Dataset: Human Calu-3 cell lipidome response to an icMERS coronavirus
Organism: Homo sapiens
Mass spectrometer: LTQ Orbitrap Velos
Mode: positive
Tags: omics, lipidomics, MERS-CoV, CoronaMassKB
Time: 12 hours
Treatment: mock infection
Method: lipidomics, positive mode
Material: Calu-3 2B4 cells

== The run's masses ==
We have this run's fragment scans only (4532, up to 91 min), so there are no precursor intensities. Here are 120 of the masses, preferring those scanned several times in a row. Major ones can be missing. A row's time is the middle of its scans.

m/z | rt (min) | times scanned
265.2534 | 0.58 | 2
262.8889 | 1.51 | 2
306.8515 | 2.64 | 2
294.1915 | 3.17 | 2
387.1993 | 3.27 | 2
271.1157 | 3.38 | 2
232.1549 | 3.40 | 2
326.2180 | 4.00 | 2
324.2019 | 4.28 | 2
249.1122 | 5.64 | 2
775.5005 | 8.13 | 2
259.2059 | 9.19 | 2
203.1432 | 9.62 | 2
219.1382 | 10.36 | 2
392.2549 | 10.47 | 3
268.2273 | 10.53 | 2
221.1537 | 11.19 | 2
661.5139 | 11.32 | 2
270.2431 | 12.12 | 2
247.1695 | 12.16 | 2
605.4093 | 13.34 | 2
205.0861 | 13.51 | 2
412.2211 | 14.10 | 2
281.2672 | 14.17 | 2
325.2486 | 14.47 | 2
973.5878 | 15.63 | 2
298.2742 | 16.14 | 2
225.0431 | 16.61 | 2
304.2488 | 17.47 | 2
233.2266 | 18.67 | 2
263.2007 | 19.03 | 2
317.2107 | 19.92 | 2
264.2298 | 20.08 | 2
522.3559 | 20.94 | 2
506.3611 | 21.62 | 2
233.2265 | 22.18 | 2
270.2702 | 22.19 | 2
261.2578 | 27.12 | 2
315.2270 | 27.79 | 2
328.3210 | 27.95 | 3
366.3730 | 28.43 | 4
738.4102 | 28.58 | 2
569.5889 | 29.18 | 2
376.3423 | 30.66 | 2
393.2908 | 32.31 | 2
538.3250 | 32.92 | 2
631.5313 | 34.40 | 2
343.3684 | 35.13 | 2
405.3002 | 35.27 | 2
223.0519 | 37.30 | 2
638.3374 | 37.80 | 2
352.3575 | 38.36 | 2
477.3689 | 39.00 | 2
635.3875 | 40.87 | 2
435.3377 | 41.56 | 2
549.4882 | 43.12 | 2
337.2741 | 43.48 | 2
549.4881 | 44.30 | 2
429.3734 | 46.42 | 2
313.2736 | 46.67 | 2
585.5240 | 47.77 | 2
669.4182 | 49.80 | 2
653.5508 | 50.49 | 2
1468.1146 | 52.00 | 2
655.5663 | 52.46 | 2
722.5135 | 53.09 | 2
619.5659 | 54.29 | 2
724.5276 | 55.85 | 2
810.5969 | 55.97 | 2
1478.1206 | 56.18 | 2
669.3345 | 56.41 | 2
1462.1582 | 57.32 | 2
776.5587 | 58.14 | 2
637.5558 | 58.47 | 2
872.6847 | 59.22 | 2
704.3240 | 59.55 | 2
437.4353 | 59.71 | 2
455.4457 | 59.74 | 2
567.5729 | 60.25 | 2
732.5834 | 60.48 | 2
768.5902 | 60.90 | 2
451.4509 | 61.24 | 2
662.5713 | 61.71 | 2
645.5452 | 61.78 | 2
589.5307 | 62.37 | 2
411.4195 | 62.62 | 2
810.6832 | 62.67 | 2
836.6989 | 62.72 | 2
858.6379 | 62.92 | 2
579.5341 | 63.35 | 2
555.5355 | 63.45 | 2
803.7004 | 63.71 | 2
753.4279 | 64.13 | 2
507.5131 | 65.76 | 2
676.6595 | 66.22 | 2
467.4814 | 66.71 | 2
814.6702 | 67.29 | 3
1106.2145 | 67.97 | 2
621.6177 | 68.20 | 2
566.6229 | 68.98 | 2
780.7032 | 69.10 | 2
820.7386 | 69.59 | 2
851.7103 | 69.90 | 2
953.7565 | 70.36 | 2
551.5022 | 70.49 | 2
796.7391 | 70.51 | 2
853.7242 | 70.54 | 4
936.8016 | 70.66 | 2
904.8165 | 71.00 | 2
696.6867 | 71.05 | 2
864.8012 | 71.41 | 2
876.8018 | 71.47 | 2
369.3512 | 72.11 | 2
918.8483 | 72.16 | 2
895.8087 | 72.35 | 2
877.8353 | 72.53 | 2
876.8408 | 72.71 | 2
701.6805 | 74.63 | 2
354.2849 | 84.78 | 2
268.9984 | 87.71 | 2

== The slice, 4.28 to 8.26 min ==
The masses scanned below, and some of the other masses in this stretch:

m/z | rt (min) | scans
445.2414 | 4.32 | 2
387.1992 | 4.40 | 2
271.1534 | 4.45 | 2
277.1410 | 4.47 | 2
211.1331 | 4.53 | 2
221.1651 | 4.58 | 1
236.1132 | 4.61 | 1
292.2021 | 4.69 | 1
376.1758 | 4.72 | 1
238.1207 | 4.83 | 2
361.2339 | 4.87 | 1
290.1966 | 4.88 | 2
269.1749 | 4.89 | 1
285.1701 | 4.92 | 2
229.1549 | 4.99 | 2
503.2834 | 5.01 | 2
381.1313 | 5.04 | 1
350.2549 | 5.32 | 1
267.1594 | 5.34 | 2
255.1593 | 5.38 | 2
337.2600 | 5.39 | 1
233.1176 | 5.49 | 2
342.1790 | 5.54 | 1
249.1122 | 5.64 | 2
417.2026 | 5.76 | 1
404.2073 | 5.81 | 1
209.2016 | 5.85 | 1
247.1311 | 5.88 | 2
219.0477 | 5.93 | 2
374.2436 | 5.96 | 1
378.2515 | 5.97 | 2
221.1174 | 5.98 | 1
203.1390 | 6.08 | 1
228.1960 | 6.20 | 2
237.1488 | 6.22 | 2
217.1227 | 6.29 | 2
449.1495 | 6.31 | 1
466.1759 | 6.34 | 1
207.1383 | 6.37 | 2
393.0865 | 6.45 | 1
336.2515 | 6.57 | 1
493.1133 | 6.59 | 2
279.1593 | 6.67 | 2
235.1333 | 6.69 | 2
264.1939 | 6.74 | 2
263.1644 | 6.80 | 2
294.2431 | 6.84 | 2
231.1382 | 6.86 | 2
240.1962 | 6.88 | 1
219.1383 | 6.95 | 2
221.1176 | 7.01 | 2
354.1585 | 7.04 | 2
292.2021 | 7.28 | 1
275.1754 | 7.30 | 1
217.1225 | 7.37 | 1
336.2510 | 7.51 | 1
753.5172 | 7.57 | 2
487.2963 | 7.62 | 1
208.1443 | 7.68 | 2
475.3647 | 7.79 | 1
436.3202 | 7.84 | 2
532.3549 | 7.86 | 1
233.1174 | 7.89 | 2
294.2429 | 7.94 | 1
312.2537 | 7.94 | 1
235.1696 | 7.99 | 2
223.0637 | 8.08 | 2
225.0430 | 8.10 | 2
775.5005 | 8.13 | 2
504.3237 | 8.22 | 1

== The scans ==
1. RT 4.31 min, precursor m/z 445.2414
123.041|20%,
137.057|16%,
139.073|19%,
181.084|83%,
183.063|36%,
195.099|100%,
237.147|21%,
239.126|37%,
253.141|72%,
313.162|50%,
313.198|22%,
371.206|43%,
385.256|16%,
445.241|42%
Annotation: Tentative composition C20H38NaO9+.
Assigned peaks:
445.241 = C20H38NaO9+ (precursor)
313.198 = C15H30NaO5+
313.162 = C14H26NaO6+
253.141 = C12H22NaO4+
239.126 = C11H20NaO4+
237.147 = C12H22NaO3+
195.099 = C9H16NaO3+
183.063 = C7H12NaO4+
181.084 = C8H14NaO3+
139.073 = C6H12NaO2+
137.057 = C6H10NaO2+
123.041 = C5H8NaO2+

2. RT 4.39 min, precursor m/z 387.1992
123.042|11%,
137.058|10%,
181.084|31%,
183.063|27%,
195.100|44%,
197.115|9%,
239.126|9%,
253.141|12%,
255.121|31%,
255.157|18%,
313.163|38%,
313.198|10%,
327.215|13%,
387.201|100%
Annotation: Ion C17H32NaO8+, likely [M+Na]+ of C17H32O8; structure open.
Assigned peaks:
387.201 = C17H32NaO8+ (precursor)
313.198 = C15H30NaO5+ (loss of C2H2O3)
313.163 = C14H26NaO6+ (loss of C3H6O2)
255.157 = C12H24NaO4+
255.121 = C11H20NaO5+
253.141 = C12H22NaO4+
239.126 = C11H20NaO4+
197.115 = C9H18NaO3+
195.100 = C9H16NaO3+
183.063 = C7H12NaO4+
181.084 = C8H14NaO3+
137.058 = C6H10NaO2+
123.042 = C5H8NaO2+

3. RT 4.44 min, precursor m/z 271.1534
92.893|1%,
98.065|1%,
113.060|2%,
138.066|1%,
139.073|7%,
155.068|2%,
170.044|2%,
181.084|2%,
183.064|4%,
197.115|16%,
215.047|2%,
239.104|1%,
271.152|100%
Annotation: Low-mass fragments fit 138.066 C6H8N3O+, 113.060 C6H9O2+.

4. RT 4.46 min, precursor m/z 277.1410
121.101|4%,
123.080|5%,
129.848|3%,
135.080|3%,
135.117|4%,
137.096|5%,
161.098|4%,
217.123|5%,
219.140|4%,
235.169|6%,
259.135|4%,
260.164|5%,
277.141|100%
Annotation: Ion C14H22NaO4+, likely [M+Na]+ of C14H22O4; structure open. This ion alone may not settle the call.
Assigned peaks:
277.141 = C14H22NaO4+ (precursor)
217.123 = C14H17O2+
137.096 = C9H13O+
135.117 = C10H15+
135.080 = C9H11O+
123.080 = C8H11O+
121.101 = C9H13+

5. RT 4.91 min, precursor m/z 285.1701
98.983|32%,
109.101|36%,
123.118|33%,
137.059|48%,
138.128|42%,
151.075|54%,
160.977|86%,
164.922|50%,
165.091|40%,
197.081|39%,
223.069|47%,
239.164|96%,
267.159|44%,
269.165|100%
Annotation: Tentative composition C15H25O5+.

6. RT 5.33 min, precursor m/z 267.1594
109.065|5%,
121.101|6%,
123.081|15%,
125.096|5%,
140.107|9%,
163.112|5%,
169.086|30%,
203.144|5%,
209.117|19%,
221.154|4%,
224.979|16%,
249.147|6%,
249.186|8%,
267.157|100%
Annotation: Neutral losses: CH2O2 to 221.154, CH2O2 + H2O to 203.144, C6H10O4 to 121.101. Low-mass fragments fit 163.112 C11H15O+, 125.096 C8H13O+, 123.081 C8H11O+, 121.101 C9H13+, 109.065 C7H9O+.

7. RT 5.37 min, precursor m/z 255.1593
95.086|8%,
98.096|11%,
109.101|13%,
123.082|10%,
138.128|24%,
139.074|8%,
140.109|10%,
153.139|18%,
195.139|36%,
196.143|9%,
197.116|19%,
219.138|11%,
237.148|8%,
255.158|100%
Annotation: Tentative composition C14H23O4+. This scan alone may not settle the call.

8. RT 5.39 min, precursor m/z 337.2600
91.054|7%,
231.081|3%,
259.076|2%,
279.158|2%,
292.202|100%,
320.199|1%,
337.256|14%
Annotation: Ranked ion formulas (unconfirmed): C18H33N4O2+ 0.44. Neutral losses: C2H7N to 292.202. Low-mass fragments fit 91.054 C7H7+.

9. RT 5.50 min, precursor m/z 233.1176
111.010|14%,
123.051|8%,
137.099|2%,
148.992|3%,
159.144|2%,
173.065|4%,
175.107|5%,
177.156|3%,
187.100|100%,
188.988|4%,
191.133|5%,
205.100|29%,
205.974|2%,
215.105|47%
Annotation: Ion formula C14H17O3+; adduct and structure open. This scan alone may not settle the call. Much of the strong signal is not assigned to this ion.

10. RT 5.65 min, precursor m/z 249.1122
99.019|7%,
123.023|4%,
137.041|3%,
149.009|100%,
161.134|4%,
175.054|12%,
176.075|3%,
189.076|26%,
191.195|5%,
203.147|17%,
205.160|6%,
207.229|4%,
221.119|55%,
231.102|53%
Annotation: Tentative composition C14H17O4+. Much of the strong signal is not assigned to this ion.

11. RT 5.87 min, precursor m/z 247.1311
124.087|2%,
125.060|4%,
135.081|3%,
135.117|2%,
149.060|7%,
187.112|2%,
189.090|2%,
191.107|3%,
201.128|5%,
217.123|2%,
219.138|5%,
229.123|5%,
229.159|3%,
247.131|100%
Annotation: Low-mass fragments fit 135.117 C10H15+, 135.081 C9H11O+, 125.060 C7H9O2+, 124.087 C6H10N3+.

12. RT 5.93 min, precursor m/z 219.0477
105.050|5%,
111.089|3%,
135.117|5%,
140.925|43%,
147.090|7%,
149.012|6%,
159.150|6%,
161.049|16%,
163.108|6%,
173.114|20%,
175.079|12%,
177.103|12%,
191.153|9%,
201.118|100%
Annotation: Ion formula C12H11O2S+; adduct and structure open. This scan alone may not settle the call. Much of the strong signal is not assigned to this ion.

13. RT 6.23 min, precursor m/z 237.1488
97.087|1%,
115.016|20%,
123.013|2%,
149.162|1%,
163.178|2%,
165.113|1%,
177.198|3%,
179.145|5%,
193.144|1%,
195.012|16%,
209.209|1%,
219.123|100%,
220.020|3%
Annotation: Ion formula C14H21O3+; adduct and structure open. This scan alone may not settle the call. Much of the strong signal is not assigned to this ion.

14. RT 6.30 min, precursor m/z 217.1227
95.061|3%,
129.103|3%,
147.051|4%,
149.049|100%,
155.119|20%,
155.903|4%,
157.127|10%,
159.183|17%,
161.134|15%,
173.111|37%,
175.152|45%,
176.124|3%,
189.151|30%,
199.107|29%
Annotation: Ion formula C14H17O2+; adduct and structure open. This scan alone may not settle the call. Much of the strong signal is not assigned to this ion.

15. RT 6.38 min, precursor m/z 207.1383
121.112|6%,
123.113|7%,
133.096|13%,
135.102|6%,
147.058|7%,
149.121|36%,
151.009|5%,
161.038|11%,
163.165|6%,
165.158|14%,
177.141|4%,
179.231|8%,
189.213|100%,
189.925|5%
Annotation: Ion formula C13H19O2+; adduct and structure open. This scan alone may not settle the call. Much of the strong signal is not assigned to this ion.

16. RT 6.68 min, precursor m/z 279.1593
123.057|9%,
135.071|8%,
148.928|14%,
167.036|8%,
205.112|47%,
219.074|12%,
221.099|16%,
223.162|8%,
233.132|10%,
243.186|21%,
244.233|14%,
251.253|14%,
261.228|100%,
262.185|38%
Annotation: Ion formula C16H23O4+; adduct and structure open. This scan alone may not settle the call. Much of the strong signal is not assigned to this ion.

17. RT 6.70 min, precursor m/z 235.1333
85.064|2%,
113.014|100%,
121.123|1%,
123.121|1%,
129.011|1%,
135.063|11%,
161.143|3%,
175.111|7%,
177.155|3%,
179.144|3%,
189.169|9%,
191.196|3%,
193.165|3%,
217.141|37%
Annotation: Ion formula C14H19O3+; adduct and structure open. This scan alone may not settle the call. Much of the strong signal is not assigned to this ion.

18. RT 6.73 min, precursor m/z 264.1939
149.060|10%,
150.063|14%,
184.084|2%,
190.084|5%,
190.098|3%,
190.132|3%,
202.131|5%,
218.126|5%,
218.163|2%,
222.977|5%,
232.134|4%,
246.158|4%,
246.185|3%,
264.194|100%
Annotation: Neutral losses: H2O to 246.185.

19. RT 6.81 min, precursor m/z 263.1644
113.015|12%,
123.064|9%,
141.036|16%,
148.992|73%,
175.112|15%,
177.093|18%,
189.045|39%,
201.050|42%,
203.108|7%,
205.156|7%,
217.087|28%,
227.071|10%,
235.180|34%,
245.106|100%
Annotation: Ion formula C16H23O3+; adduct and structure open. This scan alone may not settle the call. Much of the strong signal is not assigned to this ion.

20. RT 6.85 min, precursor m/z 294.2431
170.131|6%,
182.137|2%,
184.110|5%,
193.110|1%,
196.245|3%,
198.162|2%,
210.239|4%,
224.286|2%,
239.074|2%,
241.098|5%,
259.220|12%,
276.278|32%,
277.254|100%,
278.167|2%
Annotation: Ion formula C18H32NO2+; adduct and structure open. This scan alone may not settle the call. Much of the strong signal is not assigned to this ion.

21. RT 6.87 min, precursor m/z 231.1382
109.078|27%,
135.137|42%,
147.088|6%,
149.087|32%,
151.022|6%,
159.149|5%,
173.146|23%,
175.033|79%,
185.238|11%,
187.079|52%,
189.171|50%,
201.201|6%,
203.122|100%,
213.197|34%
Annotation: Ion formula C15H19O2+; adduct and structure open. This scan alone may not settle the call. Much of the strong signal is not assigned to this ion.

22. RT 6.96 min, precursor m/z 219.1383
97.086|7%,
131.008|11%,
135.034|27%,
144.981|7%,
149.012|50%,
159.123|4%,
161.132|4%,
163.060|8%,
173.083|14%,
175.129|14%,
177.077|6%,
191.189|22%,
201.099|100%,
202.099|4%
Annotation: Ion formula C14H19O2+; adduct and structure open. This scan alone may not settle the call. Much of the strong signal is not assigned to this ion.

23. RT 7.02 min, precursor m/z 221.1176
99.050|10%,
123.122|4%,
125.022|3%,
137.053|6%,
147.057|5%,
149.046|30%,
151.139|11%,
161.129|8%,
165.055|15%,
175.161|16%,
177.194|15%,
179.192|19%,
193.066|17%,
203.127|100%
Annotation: Ion formula C13H17O3+; adduct and structure open. This scan alone may not settle the call. Much of the strong signal is not assigned to this ion.

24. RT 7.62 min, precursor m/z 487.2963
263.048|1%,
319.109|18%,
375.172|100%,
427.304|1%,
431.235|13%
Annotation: Tentatively CC(C)(C)c1cc2c(c(C(C)(C)C)c1)OP(=O)(O)Oc1c(cc(C(C)(C)C)cc1C(C)(C)C)C2 (C29H43O4P, [M+H]+). Class: Organic phosphoric acids and derivatives.
Assigned peaks:
431.235 = C25H36O4P+ (loss of C4H8)
375.172 = C21H28O4P+
319.109 = C17H20O4P+
Candidates for C29H43O4P [M+H]+, with the chance of each:
CC(C)(C)c1cc2c(c(C(C)(C)C)c1)OP(=O)(O)Oc1c(cc(C(C)(C)C)cc1C(C)(C)C)C2, p=0.53
CC(C)(C)c1ccc2c(C(C)(C)C)c1Cc1c(C(C)(C)C)ccc(c1C(C)(C)C)OP(=O)(O)O2, p=0.04
COP1(=O)Oc2c(cc(C(C)(C)C)cc2C(C)(C)C)-c2cc(C(C)(C)C)cc(C(C)(C)C)c2O1, p=0.04
CC(C)(C)c1cc2c(c(C(C)(C)C)c1)Cc1c(cc(C(C)(C)C)cc1C(C)(C)C)OP(=O)(O)O2, p=0.04
other, p=0.35

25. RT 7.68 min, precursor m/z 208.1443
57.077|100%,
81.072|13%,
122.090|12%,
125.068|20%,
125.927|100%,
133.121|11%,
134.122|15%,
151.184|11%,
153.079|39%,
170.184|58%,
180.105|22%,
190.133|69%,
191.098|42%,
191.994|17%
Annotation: Tentative composition C11H18N3O+. This scan alone may not settle the call. Much of the strong signal is not assigned to this ion.

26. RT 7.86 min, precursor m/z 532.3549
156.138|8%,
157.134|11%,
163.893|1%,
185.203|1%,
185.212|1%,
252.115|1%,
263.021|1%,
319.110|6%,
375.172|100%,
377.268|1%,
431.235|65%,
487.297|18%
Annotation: Neutral losses: C2H7N to 487.297. Low-mass fragments fit 157.134 C8H17N2O+, 156.138 C9H18NO+.

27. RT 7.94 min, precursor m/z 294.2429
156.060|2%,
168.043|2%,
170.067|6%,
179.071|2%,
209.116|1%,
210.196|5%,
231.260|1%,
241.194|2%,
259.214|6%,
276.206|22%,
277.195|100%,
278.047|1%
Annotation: Tentative composition C18H32NO2+. This scan alone may not settle the call. Much of the strong signal is not assigned to this ion.

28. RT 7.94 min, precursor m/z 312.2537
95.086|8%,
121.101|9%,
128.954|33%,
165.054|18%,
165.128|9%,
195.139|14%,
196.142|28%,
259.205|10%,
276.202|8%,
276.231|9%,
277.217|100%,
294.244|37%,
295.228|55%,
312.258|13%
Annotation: Ion formula C18H34NO3+; adduct and structure open. This scan alone may not settle the call.
Assigned peaks:
295.228 = C18H31O3+ (loss of NH3)
294.244 = C18H32NO2+ (loss of H2O)
277.217 = C18H29O2+ (loss of H2O + NH3)
195.139 = C12H19O2+
165.128 = C11H17O+
121.101 = C9H13+
95.086 = C7H11+

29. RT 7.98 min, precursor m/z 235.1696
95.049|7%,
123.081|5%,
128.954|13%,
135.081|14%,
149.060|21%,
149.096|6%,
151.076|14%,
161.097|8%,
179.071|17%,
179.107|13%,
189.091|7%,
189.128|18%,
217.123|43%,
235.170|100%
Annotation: Ion C15H23O2+, likely [M+H]+ of C15H22O2; structure open.
Assigned peaks:
235.170 = C15H23O2+ (precursor)
189.128 = C13H17O+ (loss of C2H6O)
179.107 = C11H15O2+ (loss of C4H8)
161.097 = C11H13O+ (loss of C4H10O)
151.076 = C9H11O2+ (loss of C6H12)
149.096 = C10H13O+ (loss of C5H10O)
149.060 = C9H9O2+ (loss of C6H14)
135.081 = C9H11O+
123.081 = C8H11O+
95.049 = C6H7O+
Candidates for C15H22O2 [M+H]+, with the chance of each:
Polygodial, CC1(C)CCCC2(C)C(C=O)C(C=O)=CCC12, p=0.06
Acremeremophilane G, C=C(C)C1CC2(C)C(=CC1=O)CC(O)CC2C, p=0.05
CC1(C)CCCC2(C)c3cocc3C(O)CC12, p=0.04
8beta-Hydroxy-3-longipinen-5-one, CC1=CC(=O)C2C3C1C2(C)C(O)CCC3(C)C, p=0.04
other, p=0.81

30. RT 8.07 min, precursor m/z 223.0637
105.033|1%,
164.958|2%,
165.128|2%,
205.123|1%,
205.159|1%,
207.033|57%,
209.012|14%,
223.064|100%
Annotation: Likely siloxane background ion.

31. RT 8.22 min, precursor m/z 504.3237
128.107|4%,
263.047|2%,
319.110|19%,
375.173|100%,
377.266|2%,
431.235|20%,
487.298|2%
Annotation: Ion C29H47NO4P+, likely [M+NH4]+ of C29H43O4P; structure open.
Assigned peaks:
431.235 = C25H36O4P+ (loss of C4H11N)
375.173 = C21H28O4P+
319.110 = C17H20O4P+
Candidates for C29H43O4P [M+NH4]+, with the chance of each:
CC(C)(C)c1cc2c(c(C(C)(C)C)c1)OP(=O)(O)Oc1c(cc(C(C)(C)C)cc1C(C)(C)C)C2, p=0.37
other, p=0.63

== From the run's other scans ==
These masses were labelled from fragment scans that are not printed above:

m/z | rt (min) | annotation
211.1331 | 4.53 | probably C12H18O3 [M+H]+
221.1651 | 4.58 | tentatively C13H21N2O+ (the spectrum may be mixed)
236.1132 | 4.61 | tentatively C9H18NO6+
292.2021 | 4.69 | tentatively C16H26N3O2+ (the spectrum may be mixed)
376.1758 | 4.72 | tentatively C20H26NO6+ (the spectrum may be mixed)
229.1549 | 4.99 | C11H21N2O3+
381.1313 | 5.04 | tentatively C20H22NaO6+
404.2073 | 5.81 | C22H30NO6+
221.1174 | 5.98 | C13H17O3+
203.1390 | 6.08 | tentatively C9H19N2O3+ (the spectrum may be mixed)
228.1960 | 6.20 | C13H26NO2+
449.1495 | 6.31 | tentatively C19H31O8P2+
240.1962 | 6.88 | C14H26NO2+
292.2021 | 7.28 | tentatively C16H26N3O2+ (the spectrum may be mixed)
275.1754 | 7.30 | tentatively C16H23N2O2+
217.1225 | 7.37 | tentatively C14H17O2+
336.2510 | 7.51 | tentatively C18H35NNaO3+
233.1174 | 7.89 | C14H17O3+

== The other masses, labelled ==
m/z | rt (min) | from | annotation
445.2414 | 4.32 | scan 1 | tentatively C20H38NaO9+
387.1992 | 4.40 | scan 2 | probably C17H32O8 [M+Na]+
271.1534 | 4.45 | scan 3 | unassigned
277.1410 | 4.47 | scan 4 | probably C14H22O4 [M+Na]+
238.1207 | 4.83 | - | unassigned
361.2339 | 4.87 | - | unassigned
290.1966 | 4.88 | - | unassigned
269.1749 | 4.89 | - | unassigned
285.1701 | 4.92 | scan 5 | tentatively C15H25O5+
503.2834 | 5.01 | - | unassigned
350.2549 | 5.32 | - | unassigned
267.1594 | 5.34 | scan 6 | unassigned
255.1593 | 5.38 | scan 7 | tentatively C14H23O4+
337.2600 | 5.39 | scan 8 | unassigned
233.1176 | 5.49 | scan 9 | probably C14H17O3+ (the spectrum may be mixed)
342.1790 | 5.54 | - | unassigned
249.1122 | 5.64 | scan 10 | tentatively C14H17O4+ (the spectrum may be mixed)
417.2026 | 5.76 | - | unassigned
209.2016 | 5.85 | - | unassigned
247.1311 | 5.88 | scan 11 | unassigned
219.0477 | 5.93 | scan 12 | probably C12H11O2S+ (the spectrum may be mixed)
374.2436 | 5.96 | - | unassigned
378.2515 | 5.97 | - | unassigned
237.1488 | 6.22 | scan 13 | probably C14H21O3+ (the spectrum may be mixed)
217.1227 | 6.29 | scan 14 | probably C14H17O2+ (the spectrum may be mixed)
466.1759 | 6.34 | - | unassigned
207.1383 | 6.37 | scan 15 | probably C13H19O2+ (the spectrum may be mixed)
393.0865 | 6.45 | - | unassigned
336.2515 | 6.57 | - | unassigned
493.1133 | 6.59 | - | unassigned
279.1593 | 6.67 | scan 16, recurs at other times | probably C16H23O4+ (the spectrum may be mixed) (perhaps background, or a peak's tail)
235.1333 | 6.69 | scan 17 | probably C14H19O3+ (the spectrum may be mixed)
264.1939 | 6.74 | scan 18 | unassigned
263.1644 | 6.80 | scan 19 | probably C16H23O3+ (the spectrum may be mixed)
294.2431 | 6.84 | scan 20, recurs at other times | probably C18H32NO2+ (the spectrum may be mixed) (perhaps background, or a peak's tail)
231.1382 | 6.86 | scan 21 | probably C15H19O2+ (the spectrum may be mixed)
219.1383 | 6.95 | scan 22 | probably C14H19O2+ (the spectrum may be mixed)
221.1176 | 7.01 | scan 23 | probably C13H17O3+ (the spectrum may be mixed)
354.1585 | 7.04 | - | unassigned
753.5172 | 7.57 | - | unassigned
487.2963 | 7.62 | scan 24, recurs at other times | tentatively CC(C)(C)c1cc2c(c(C(C)(C)C)c1)OP(=O)(O)Oc1c(cc(C(C)(C)C)cc1C(C)(C)C)C2, C29H43O4P [M+H]+, usually a lab contaminant (perhaps background, or a peak's tail)
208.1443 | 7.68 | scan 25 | tentatively C11H18N3O+ (the spectrum may be mixed)
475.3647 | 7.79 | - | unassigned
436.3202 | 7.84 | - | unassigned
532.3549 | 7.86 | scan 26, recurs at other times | unassigned (perhaps background, or a peak's tail)
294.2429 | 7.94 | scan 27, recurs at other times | tentatively C18H32NO2+ (the spectrum may be mixed) (perhaps background, or a peak's tail)
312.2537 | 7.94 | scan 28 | probably C18H34NO3+
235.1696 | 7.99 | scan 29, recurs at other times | probably C15H22O2 [M+H]+ (perhaps background, or a peak's tail)
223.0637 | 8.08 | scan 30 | probably a siloxane background ion
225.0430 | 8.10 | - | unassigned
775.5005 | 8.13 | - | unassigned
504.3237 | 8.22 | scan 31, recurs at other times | probably C29H43O4P [M+NH4]+ (perhaps background, or a peak's tail)